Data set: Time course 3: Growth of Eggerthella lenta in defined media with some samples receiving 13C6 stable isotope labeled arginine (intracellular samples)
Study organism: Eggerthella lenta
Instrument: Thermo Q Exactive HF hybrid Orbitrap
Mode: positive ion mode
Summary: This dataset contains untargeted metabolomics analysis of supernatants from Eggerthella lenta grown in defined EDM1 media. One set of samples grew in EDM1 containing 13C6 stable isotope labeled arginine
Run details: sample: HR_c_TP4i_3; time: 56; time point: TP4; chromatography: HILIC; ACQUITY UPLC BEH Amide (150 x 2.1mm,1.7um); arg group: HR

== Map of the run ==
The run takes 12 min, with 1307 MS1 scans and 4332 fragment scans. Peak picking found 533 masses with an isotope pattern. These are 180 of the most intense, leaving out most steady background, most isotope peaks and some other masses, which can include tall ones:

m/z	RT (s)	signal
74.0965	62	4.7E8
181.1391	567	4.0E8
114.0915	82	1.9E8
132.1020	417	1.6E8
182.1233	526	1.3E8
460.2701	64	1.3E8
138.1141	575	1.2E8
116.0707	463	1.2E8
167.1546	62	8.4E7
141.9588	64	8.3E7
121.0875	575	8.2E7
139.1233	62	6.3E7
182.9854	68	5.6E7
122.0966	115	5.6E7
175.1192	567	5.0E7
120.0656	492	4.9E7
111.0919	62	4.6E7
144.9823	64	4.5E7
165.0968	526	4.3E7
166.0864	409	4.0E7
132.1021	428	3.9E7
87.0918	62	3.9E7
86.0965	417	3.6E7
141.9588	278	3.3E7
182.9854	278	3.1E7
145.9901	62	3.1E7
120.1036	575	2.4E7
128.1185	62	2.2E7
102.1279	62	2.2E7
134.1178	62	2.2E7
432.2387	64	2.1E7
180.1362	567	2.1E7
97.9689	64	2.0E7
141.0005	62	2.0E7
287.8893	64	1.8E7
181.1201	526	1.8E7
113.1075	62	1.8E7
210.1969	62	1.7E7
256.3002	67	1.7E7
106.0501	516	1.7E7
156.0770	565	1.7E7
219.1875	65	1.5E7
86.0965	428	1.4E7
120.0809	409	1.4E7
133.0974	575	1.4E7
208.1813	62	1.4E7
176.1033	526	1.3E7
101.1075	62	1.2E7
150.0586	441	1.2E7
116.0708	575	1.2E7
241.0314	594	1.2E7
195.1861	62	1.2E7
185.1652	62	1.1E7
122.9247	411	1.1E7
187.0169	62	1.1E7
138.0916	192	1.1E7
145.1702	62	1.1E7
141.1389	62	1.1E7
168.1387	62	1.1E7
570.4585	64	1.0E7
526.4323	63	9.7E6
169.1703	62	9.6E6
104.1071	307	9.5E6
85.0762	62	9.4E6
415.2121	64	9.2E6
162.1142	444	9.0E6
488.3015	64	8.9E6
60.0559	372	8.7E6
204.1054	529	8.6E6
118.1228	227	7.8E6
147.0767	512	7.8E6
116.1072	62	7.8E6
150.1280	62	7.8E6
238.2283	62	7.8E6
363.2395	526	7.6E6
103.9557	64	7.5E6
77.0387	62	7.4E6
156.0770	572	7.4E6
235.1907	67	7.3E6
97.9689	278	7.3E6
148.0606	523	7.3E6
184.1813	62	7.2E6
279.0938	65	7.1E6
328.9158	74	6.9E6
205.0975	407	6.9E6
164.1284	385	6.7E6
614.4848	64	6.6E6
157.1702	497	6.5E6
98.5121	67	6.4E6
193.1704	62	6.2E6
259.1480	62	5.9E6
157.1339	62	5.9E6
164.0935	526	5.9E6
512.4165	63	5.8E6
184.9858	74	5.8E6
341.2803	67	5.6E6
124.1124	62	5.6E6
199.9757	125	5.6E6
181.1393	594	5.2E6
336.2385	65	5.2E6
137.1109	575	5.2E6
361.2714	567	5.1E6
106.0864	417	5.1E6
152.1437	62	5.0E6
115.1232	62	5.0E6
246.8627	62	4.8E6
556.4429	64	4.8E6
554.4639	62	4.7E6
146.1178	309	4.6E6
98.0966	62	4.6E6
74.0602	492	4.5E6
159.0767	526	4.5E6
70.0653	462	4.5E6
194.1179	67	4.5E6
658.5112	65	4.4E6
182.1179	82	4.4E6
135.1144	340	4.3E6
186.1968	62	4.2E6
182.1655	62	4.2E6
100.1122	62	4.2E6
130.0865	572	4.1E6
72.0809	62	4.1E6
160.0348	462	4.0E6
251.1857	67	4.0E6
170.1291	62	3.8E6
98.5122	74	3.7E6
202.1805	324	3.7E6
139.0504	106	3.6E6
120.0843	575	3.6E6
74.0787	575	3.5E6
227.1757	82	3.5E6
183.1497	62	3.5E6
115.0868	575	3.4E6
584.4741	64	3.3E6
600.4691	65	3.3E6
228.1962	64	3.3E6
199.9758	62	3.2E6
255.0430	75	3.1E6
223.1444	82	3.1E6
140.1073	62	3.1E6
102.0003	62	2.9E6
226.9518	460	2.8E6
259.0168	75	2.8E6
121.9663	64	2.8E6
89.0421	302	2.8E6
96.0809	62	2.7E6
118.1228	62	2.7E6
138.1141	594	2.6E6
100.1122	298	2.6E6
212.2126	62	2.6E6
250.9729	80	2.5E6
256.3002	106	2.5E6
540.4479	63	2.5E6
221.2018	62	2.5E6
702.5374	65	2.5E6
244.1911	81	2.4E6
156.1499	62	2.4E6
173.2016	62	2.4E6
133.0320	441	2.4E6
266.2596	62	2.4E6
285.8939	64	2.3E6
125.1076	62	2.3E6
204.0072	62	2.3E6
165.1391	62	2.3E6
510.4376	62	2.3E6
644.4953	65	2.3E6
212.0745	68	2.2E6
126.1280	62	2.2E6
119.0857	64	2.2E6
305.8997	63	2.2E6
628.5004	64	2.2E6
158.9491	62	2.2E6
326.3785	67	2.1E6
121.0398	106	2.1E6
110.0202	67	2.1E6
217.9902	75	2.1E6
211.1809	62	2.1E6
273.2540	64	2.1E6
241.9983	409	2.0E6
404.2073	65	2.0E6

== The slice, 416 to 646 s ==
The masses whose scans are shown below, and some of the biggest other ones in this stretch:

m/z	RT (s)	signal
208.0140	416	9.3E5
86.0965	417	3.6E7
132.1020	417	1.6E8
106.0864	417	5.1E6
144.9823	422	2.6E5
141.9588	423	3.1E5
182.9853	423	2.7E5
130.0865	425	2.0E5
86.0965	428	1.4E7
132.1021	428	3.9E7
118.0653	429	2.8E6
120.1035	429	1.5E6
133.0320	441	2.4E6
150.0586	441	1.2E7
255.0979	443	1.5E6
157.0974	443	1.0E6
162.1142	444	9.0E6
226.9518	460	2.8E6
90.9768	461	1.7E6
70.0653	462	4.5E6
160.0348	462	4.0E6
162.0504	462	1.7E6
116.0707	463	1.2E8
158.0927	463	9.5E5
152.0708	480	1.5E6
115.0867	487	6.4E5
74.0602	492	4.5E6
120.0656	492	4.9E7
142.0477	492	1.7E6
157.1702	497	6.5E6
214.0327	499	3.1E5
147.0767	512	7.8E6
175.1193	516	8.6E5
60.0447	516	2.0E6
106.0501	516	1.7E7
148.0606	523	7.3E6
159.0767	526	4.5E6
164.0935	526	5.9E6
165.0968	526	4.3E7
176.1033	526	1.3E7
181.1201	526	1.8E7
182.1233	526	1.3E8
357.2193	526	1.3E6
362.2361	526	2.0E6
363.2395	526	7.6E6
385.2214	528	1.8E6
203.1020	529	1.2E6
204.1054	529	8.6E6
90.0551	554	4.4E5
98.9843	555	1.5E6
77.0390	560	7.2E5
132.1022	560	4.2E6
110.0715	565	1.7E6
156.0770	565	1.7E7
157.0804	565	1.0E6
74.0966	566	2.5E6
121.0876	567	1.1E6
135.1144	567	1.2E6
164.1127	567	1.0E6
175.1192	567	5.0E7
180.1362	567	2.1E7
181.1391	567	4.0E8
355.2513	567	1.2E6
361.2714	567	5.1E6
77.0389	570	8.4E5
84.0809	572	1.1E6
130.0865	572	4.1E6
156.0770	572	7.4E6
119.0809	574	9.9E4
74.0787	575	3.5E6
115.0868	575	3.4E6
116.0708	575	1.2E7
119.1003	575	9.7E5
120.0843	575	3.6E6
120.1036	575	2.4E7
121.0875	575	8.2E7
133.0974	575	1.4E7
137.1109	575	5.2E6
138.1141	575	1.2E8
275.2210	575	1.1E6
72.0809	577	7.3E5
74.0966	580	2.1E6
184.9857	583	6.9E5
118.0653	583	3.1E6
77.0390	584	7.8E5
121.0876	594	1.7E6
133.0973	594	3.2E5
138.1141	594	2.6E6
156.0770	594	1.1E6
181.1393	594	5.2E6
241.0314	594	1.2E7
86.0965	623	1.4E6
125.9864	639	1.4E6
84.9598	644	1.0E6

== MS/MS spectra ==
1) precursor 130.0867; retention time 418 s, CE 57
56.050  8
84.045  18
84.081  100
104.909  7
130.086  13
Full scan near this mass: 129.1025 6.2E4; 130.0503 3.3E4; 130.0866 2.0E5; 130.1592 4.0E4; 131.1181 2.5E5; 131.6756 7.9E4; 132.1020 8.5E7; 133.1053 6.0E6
[M+H]+ of C6H11NO2; best candidate, uncertain: Pipecolic acid, O=C(O)C1CCCCN1. Likely class: Carboxylic acids and derivatives.
Assigned peaks:
- 56.050 C3H6N+ (loss of C3H6O2)
- 84.045 C4H6NO+ (loss of C2H6O)
- 84.081 C5H10N+ (loss of CH2O2)
- 130.086 C6H12NO2+ precursor
Ranked candidates for C6H11NO2 [M+H]+:
- 69% Pipecolic acid, O=C(O)C1CCCCN1
- 31% something else

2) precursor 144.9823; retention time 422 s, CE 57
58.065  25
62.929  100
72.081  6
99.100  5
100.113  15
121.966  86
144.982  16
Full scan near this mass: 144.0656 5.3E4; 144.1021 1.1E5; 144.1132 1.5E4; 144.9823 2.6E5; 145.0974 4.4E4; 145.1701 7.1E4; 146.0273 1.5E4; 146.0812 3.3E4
Reads as inorganic or metal-containing ion. This scan alone may not settle the call.

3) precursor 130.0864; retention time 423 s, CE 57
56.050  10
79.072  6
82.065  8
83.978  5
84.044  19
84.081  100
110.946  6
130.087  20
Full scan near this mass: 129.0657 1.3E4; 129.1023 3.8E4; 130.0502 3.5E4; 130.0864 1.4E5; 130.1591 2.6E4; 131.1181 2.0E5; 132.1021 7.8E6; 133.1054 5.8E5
[M+H]+ of C6H11NO2; best candidate, uncertain: Pipecolic acid, O=C(O)C1CCCCN1. Likely class: Carboxylic acids and derivatives.
Assigned peaks:
- 56.050 C3H6N+ (loss of C3H6O2)
- 82.065 C5H8N+ (loss of CH4O2)
- 84.044 C4H6NO+ (loss of C2H6O)
- 84.081 C5H10N+ (loss of CH2O2)
- 130.087 C6H12NO2+ precursor
Ranked candidates for C6H11NO2 [M+H]+:
- 68% Pipecolic acid, O=C(O)C1CCCCN1
- 32% something else

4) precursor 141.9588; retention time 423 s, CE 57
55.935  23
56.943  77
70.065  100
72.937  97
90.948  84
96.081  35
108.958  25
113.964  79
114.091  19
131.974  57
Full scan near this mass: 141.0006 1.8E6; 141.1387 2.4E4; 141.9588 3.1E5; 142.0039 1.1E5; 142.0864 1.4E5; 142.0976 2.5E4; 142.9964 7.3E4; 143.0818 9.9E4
Reads as inorganic or metal-containing ion. The spectrum may be mixed.

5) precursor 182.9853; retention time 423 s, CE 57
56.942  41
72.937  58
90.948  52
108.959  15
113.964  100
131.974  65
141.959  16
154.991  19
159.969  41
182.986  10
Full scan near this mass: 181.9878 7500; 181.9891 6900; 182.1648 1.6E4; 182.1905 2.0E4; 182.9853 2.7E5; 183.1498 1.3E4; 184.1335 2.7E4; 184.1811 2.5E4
Reads as inorganic or metal-containing ion.

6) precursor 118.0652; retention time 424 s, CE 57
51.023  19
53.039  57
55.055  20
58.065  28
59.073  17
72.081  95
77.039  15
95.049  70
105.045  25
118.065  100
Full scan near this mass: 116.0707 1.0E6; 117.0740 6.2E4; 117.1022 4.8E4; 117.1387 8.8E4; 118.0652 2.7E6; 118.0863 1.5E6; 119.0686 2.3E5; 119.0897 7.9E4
Composition C8H8N+; not identified further.

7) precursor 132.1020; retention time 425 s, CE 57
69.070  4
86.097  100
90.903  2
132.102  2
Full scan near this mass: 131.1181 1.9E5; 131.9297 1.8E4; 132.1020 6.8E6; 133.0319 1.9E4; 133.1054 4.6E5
Likely formula C6H13NO2 ([M+H]+, ion C6H14NO2+). Likely class: Carboxylic acids and derivatives.
Assigned peaks:
- 69.070 C5H9+ (loss of CH5NO2)
- 86.097 C5H12N+ (loss of CH2O2)
- 132.102 C6H14NO2+ precursor
Ranked candidates for C6H13NO2 [M+H]+:
- 32% Leucine, CC(C)CC(N)C(=O)O
- 7% Isoleucine, CCC(C)C(N)C(=O)O
- 61% something else

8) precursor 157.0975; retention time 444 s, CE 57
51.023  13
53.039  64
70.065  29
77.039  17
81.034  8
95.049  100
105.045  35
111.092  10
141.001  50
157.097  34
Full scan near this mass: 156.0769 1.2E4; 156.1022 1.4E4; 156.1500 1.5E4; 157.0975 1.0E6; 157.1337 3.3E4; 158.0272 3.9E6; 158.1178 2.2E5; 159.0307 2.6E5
Likely formula C7H12N2O2 ([M+H]+, ion C7H13N2O2+).
Assigned peaks:
- 51.023 C4H3+
- 53.039 C4H5+
- 70.065 C4H8N+ (loss of C3H5NO2)
- 77.039 C6H5+
- 81.034 C5H5O+ (loss of C2H8N2O)
- 95.049 C6H7O+ (loss of CH6N2O)
- 105.045 C6H5N2+
- 111.092 C6H11N2+ (loss of CH2O2)
- 157.097 C7H13N2O2+ precursor

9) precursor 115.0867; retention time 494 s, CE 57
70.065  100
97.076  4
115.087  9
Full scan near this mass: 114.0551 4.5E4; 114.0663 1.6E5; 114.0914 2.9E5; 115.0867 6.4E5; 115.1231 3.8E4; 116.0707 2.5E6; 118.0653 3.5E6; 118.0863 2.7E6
Composition C5H11N2O+; not identified further. Likely class: Carboxylic acids and derivatives.
Assigned peaks:
- 70.065 C4H8N+ (loss of CH3NO)
- 97.076 C5H9N2+ (loss of H2O)
- 115.087 C5H11N2O+ precursor
Ranked candidates:
- 34% 3-aminopiperidin-2-one, NC1CCCNC1=O as [M+H]+
- 28% Ornithine, NCCCC(N)C(=O)O as [M+H-H2O]+
- 7% prolinamide, NC(=O)C1CCCN1 as [M+H]+
- 31% something else

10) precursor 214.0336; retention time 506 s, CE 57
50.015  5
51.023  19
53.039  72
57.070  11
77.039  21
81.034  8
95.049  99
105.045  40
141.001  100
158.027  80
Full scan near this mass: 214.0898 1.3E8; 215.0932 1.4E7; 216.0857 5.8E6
Formula candidates: C9H9FNO2S+ 0.46. By mass alone: 81.034 C5H5O+, 53.039 C4H5+, 51.023 C4H3+. The spectrum may be mixed.

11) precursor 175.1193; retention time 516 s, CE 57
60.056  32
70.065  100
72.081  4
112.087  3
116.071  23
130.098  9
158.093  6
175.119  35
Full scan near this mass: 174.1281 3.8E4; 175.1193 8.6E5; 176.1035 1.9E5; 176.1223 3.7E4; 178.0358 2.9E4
C6H14N4O2, seen as [M+H]+. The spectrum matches Arginine, N=C(N)NCCCC(N)C(=O)O (MSI level 2). Compound class: Carboxylic acids and derivatives.
Assigned peaks:
- 70.065 C4H8N+
- 72.081 C4H10N+
- 112.087 C5H10N3+ (loss of CH5NO2)
- 116.071 C5H10NO2+ (loss of CH5N3)
- 130.098 C5H12N3O+ (loss of CH3NO)
- 158.093 C6H12N3O2+ (loss of NH3)
- 175.119 C6H15N4O2+ precursor

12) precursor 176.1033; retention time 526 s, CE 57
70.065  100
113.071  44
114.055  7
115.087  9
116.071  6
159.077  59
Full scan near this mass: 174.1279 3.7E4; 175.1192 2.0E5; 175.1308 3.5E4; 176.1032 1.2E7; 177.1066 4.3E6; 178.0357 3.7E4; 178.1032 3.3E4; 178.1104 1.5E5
Level 2: Citrulline | C6H13N3O3 | [M+H]+ | NC(=O)NCCCC(N)C(=O)O. Belongs to Carboxylic acids and derivatives.
Assigned peaks:
- 70.065 C4H8N+
- 113.071 C5H9N2O+ (loss of CH5NO2)
- 114.055 C5H8NO2+ (loss of CH6N2O)
- 115.087 C5H11N2O+ (loss of CH3NO2)
- 116.071 C5H10NO2+ (loss of CH4N2O)
- 159.077 C6H11N2O3+ (loss of NH3)

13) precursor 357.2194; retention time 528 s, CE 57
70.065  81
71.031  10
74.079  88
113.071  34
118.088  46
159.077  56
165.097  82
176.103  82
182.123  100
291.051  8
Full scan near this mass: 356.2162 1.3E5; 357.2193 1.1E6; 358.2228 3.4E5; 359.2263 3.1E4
By mass alone: 159.077 C6H11N2O3+, 113.071 C5H9N2O+, 70.065 C4H8N+. Commonly read as 70.065 (proline immonium), though other structures fit.

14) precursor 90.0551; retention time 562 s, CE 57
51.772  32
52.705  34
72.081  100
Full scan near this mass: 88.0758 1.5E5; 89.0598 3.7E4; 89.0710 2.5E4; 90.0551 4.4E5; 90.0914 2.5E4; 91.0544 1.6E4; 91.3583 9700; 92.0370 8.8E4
Composition C3H8NO2+; not identified further. This scan alone may not settle the call. Some main peaks are unassigned, so the spectrum may be mixed.

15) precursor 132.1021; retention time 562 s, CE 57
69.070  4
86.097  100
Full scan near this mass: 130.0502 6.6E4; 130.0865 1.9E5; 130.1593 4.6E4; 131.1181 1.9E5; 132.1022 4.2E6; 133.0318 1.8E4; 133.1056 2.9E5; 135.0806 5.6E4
Likely formula C6H13NO2 ([M+H]+, ion C6H14NO2+). Likely class: Carboxylic acids and derivatives.
Assigned peaks:
- 86.097 C5H12N+ (loss of CH2O2)

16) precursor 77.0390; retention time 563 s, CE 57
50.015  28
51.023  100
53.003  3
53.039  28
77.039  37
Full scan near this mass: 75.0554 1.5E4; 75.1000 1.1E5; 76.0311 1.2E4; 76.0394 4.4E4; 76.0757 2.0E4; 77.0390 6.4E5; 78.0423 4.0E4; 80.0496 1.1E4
Ion formula probably C6H5+. Possibly formed in the source.
Assigned peaks:
- 50.015 C4H2+•
- 51.023 C4H3+ (loss of C2H2)
- 77.039 C6H5+ precursor

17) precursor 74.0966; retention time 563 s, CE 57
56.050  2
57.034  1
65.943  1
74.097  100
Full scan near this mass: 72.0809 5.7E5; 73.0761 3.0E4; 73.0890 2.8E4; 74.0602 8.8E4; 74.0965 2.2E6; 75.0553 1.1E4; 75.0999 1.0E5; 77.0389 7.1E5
Composition C4H12N+; not identified further. This scan alone may not settle the call.

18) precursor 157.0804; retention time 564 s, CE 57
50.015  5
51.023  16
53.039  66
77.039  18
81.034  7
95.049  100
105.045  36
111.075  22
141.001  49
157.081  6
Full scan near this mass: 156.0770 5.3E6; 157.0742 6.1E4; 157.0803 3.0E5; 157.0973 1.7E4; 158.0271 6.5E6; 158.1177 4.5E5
Composition C6H10N3O2+; not identified further. The selected precursor is its M+1 isotope peak.

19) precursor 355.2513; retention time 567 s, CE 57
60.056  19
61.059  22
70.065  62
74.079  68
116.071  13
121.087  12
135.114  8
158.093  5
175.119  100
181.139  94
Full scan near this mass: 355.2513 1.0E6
By mass alone: 116.071 C5H10NO2+, 70.065 C4H8N+. Commonly read as 70.065 (proline immonium), though other structures fit.

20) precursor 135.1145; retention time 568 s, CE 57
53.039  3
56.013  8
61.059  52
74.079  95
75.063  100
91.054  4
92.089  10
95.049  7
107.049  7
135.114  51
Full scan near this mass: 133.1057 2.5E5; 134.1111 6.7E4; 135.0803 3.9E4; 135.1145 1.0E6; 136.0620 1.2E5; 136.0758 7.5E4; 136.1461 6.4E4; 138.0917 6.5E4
No confident match or formula.

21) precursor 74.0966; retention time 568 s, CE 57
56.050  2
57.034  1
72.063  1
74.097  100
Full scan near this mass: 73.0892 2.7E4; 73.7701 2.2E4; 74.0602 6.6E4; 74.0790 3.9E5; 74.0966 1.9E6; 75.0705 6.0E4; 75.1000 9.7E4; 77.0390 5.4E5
Ion formula probably C4H12N+.

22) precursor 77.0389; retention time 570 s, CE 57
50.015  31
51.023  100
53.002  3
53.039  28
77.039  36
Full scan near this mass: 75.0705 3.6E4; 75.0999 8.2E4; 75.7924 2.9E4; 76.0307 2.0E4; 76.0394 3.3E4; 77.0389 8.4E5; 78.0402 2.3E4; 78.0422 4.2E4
Composition C6H5+; not identified further. Possibly formed in the source.
Assigned peaks:
- 50.015 C4H2+•
- 51.023 C4H3+ (loss of C2H2)
- 77.039 C6H5+ precursor

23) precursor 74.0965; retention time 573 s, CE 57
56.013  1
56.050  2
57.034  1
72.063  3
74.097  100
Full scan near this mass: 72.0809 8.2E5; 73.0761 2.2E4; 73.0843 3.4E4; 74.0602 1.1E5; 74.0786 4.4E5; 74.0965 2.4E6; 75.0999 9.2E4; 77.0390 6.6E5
Composition C4H12N+; not identified further. This scan alone may not settle the call.

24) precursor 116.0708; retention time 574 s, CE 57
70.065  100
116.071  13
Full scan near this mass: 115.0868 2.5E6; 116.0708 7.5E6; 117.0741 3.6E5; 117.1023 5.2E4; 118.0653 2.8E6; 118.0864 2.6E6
Composition C5H10NO2+; not identified further. Likely class: Carboxylic acids and derivatives. Possibly formed in the source.
Assigned peaks:
- 70.065 C4H8N+ (loss of CH2O2)
- 116.071 C5H10NO2+ precursor

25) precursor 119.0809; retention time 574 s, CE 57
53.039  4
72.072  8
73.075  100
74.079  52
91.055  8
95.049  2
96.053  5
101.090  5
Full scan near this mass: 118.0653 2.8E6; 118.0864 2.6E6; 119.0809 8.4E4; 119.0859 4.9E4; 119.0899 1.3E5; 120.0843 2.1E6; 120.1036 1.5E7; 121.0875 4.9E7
Mass differences fit CH2O2 to 73.075. The spectrum may be mixed.

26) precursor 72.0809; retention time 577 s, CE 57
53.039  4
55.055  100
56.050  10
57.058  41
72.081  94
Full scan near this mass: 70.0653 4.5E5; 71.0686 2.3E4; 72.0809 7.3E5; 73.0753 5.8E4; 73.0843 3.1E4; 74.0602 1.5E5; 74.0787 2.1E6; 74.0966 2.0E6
Likely formula C4H9N ([M+H]+, ion C4H10N+).
Assigned peaks:
- 55.055 C4H7+ (loss of NH3)
- 56.050 C3H6N+ (loss of CH4)
- 72.081 C4H10N+ precursor
Ranked candidates:
- 42% Pyrrolidine, C1CCNC1 as [M+H]+
- 5% 1-amino-2-methylpropan-2-ol, CC(C)(O)CN as [M+H-H2O]+
- 53% something else

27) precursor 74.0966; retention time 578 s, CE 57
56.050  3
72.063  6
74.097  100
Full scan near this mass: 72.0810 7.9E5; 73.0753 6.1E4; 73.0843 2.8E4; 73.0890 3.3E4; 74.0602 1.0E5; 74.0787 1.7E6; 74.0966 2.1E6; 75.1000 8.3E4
Composition C4H12N+; not identified further.

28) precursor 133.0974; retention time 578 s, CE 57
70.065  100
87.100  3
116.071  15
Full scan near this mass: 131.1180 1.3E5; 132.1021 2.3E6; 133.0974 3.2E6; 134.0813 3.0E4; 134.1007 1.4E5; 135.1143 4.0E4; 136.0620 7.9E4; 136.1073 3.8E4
Likely Ornithine, NCCCC(N)C(=O)O (C5H12N2O2, [M+H]+). Likely class: Carboxylic acids and derivatives.
Assigned peaks:
- 70.065 C4H8N+ (loss of CH5NO2)
- 116.071 C5H10NO2+ (loss of NH3)
Ranked candidates for C5H12N2O2 [M+H]+:
- 83% Ornithine, NCCCC(N)C(=O)O
- 17% something else

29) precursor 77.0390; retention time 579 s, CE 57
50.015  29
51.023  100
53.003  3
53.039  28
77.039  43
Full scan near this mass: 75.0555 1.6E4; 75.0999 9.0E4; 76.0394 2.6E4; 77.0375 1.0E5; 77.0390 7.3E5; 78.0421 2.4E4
[M+H-H2O]+ of C6H6O; best candidate, uncertain: Phenol, Oc1ccccc1.
Assigned peaks:
- 50.015 C4H2+•
- 51.023 C4H3+ (loss of C2H2)
- 77.039 C6H5+ precursor
Ranked candidates for C6H6O [M+H-H2O]+:
- 67% Phenol, Oc1ccccc1
- 33% something else

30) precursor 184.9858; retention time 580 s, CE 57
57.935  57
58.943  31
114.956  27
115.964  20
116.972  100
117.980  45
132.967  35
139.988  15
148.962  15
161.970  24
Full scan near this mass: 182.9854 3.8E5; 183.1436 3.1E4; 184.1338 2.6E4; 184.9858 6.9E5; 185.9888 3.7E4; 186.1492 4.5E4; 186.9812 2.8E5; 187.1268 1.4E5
Reads as inorganic or metal-containing ion.

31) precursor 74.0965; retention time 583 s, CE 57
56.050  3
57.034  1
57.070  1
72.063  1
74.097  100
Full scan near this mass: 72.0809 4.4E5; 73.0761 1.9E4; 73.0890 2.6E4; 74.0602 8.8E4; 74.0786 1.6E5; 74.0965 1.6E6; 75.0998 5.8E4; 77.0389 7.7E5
Composition C4H12N+; not identified further.

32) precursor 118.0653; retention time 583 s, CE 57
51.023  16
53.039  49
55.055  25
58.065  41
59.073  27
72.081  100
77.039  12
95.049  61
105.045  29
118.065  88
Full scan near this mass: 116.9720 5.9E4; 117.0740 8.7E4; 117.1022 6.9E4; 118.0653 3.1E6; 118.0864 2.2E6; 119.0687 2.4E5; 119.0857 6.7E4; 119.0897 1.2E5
Composition C8H8N+; not identified further.

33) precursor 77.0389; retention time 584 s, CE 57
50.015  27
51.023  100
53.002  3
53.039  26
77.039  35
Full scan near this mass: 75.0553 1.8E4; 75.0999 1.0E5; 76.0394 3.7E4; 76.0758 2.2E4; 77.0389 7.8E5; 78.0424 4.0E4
Ion formula probably C6H5+. Possibly formed in the source.
Assigned peaks:
- 50.015 C4H2+•
- 51.023 C4H3+ (loss of C2H2)
- 77.039 C6H5+ precursor

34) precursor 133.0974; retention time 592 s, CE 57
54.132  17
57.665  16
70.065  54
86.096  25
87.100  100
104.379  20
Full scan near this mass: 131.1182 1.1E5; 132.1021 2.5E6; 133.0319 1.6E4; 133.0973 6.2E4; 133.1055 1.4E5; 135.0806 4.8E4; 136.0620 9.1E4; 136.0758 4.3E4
Composition C5H13N2O2+; not identified further. Some main peaks are unassigned, so the spectrum may be mixed. The spectrum may be mixed.

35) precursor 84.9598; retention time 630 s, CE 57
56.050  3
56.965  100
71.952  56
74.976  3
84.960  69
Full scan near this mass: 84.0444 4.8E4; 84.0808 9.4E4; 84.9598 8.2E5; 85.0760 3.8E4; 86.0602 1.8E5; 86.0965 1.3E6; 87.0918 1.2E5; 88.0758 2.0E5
Reads as inorganic or metal-containing ion. This scan alone may not settle the call.

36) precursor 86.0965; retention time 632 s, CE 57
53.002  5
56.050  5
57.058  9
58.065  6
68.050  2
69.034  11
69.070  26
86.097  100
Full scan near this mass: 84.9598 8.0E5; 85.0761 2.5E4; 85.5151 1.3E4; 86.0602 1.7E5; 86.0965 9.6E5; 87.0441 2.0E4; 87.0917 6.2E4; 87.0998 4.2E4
Likely formula C5H11N ([M+H]+, ion C5H12N+).
Assigned peaks:
- 56.050 C3H6N+ (loss of C2H6)
- 58.065 C3H8N+ (loss of C2H4)
- 69.070 C5H9+ (loss of NH3)
- 86.097 C5H12N+ precursor
Ranked candidates for C5H11N [M+H]+:
- 7% pentan-2-imine, CCCC(C)=N
- 7% Piperidine, C1CCNCC1
- 86% something else

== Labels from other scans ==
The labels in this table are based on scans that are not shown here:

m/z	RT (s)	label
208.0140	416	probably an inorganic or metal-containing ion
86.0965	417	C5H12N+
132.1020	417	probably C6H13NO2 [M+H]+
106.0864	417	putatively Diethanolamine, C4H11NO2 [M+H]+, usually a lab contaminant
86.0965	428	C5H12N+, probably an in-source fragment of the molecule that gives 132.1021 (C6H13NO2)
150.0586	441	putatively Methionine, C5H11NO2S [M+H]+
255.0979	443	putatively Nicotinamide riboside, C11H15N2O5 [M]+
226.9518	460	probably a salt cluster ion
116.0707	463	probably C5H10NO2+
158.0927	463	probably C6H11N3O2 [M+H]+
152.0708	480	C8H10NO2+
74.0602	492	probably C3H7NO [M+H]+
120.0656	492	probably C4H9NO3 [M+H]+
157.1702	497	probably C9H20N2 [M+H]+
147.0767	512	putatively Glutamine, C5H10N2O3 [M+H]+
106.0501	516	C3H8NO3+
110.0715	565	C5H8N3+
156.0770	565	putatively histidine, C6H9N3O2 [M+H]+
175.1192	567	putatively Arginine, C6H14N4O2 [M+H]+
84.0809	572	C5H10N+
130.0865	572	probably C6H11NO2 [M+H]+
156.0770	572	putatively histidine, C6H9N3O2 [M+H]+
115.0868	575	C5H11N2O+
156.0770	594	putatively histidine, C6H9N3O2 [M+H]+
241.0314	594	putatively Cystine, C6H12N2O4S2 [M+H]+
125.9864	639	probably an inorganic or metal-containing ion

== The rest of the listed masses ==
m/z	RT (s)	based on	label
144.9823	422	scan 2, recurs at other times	probably an inorganic or metal-containing ion (perhaps background, or a peak's tail)
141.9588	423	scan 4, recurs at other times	probably an inorganic or metal-containing ion (perhaps background, or a peak's tail)
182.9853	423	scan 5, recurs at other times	probably an inorganic or metal-containing ion (perhaps background, or a peak's tail)
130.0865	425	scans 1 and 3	tentatively Pipecolic acid, C6H11NO2 [M+H]+
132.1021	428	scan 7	probably C6H13NO2 [M+H]+
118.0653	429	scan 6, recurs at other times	probably C8H8N+ (perhaps background, or a peak's tail)
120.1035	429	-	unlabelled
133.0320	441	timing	probably [M+H-NH3]+ of the molecule that gives 150.0586 (putatively Methionine)
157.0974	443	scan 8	probably C7H12N2O2 [M+H]+
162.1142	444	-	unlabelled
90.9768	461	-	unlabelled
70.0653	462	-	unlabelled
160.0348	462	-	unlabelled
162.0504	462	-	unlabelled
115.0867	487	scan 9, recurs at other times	C5H11N2O+ (perhaps background, or a peak's tail)
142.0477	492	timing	probably [M+Na]+ of the molecule that gives 120.0656 (C4H9NO3)
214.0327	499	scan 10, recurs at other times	unlabelled (perhaps background, or a peak's tail)
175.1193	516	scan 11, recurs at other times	putatively Arginine, C6H14N4O2 [M+H]+ (perhaps background, or a peak's tail)
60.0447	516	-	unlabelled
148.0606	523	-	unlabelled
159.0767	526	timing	probably [M+H-NH3]+ of the molecule that gives 176.1033 (putatively Citrulline)
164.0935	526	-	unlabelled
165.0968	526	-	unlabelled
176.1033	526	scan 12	putatively Citrulline, C6H13N3O3 [M+H]+
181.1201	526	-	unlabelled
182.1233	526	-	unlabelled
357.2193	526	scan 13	unlabelled
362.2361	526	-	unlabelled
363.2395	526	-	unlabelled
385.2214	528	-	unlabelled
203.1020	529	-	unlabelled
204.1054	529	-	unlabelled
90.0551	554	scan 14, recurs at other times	probably C3H8NO2+ (the spectrum may be mixed) (perhaps background, or a peak's tail)
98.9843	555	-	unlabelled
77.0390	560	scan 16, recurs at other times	tentatively C6H5+ (perhaps background, or a peak's tail)
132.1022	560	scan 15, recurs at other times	probably C6H13NO2 [M+H]+ (perhaps background, or a peak's tail)
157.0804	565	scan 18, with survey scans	probably an isotope peak of 156.0770
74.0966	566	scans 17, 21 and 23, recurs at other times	probably C4H12N+ (perhaps background, or a peak's tail)
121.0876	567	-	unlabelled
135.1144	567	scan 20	unlabelled
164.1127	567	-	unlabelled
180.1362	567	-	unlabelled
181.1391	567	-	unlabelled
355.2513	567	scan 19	unlabelled
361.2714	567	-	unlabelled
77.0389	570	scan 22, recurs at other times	C6H5+ (perhaps background, or a peak's tail)
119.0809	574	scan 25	unlabelled
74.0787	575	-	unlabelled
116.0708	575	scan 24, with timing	C5H10NO2+, probably an in-source fragment of the molecule that gives 133.0974 (likely Ornithine)
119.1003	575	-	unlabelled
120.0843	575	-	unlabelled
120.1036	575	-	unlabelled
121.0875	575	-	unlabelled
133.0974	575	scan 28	likely Ornithine, C5H12N2O2 [M+H]+
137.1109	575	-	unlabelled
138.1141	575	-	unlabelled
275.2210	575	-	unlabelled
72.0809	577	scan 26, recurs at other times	probably C4H9N [M+H]+ (perhaps background, or a peak's tail)
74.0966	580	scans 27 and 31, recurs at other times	probably C4H12N+ (perhaps background, or a peak's tail)
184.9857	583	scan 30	probably an inorganic or metal-containing ion
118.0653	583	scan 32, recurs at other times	probably C8H8N+ (perhaps background, or a peak's tail)
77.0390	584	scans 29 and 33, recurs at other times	tentatively Phenol, C6H6O [M+H-H2O]+ (perhaps background, or a peak's tail)
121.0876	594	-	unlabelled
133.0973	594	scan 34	probably C5H13N2O2+ (the spectrum may be mixed)
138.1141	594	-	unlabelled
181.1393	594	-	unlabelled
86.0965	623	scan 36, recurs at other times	probably C5H11N [M+H]+ (perhaps background, or a peak's tail)
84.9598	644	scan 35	probably an inorganic or metal-containing ion

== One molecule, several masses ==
- At 428 s, 2 masses probably come from one molecule, C6H13NO2: 132.1021 [M+H]+ and 86.0965 fragment.
- At 441 s, 2 masses probably come from one molecule, putatively Methionine (C5H11NO2S): 150.0586 [M+H]+ and 133.0320 [M+H-NH3]+.
- At 492 s, 2 masses probably come from one molecule, C4H9NO3: 120.0656 [M+H]+ and 142.0477 [M+Na]+.
- At 526 s, 2 masses probably come from one molecule, putatively Citrulline (C6H13N3O3): 176.1033 [M+H]+ and 159.0767 [M+H-NH3]+.
- At 575 s, 2 masses probably come from one molecule, likely Ornithine (C5H12N2O2): 133.0974 [M+H]+ and 116.0708 fragment.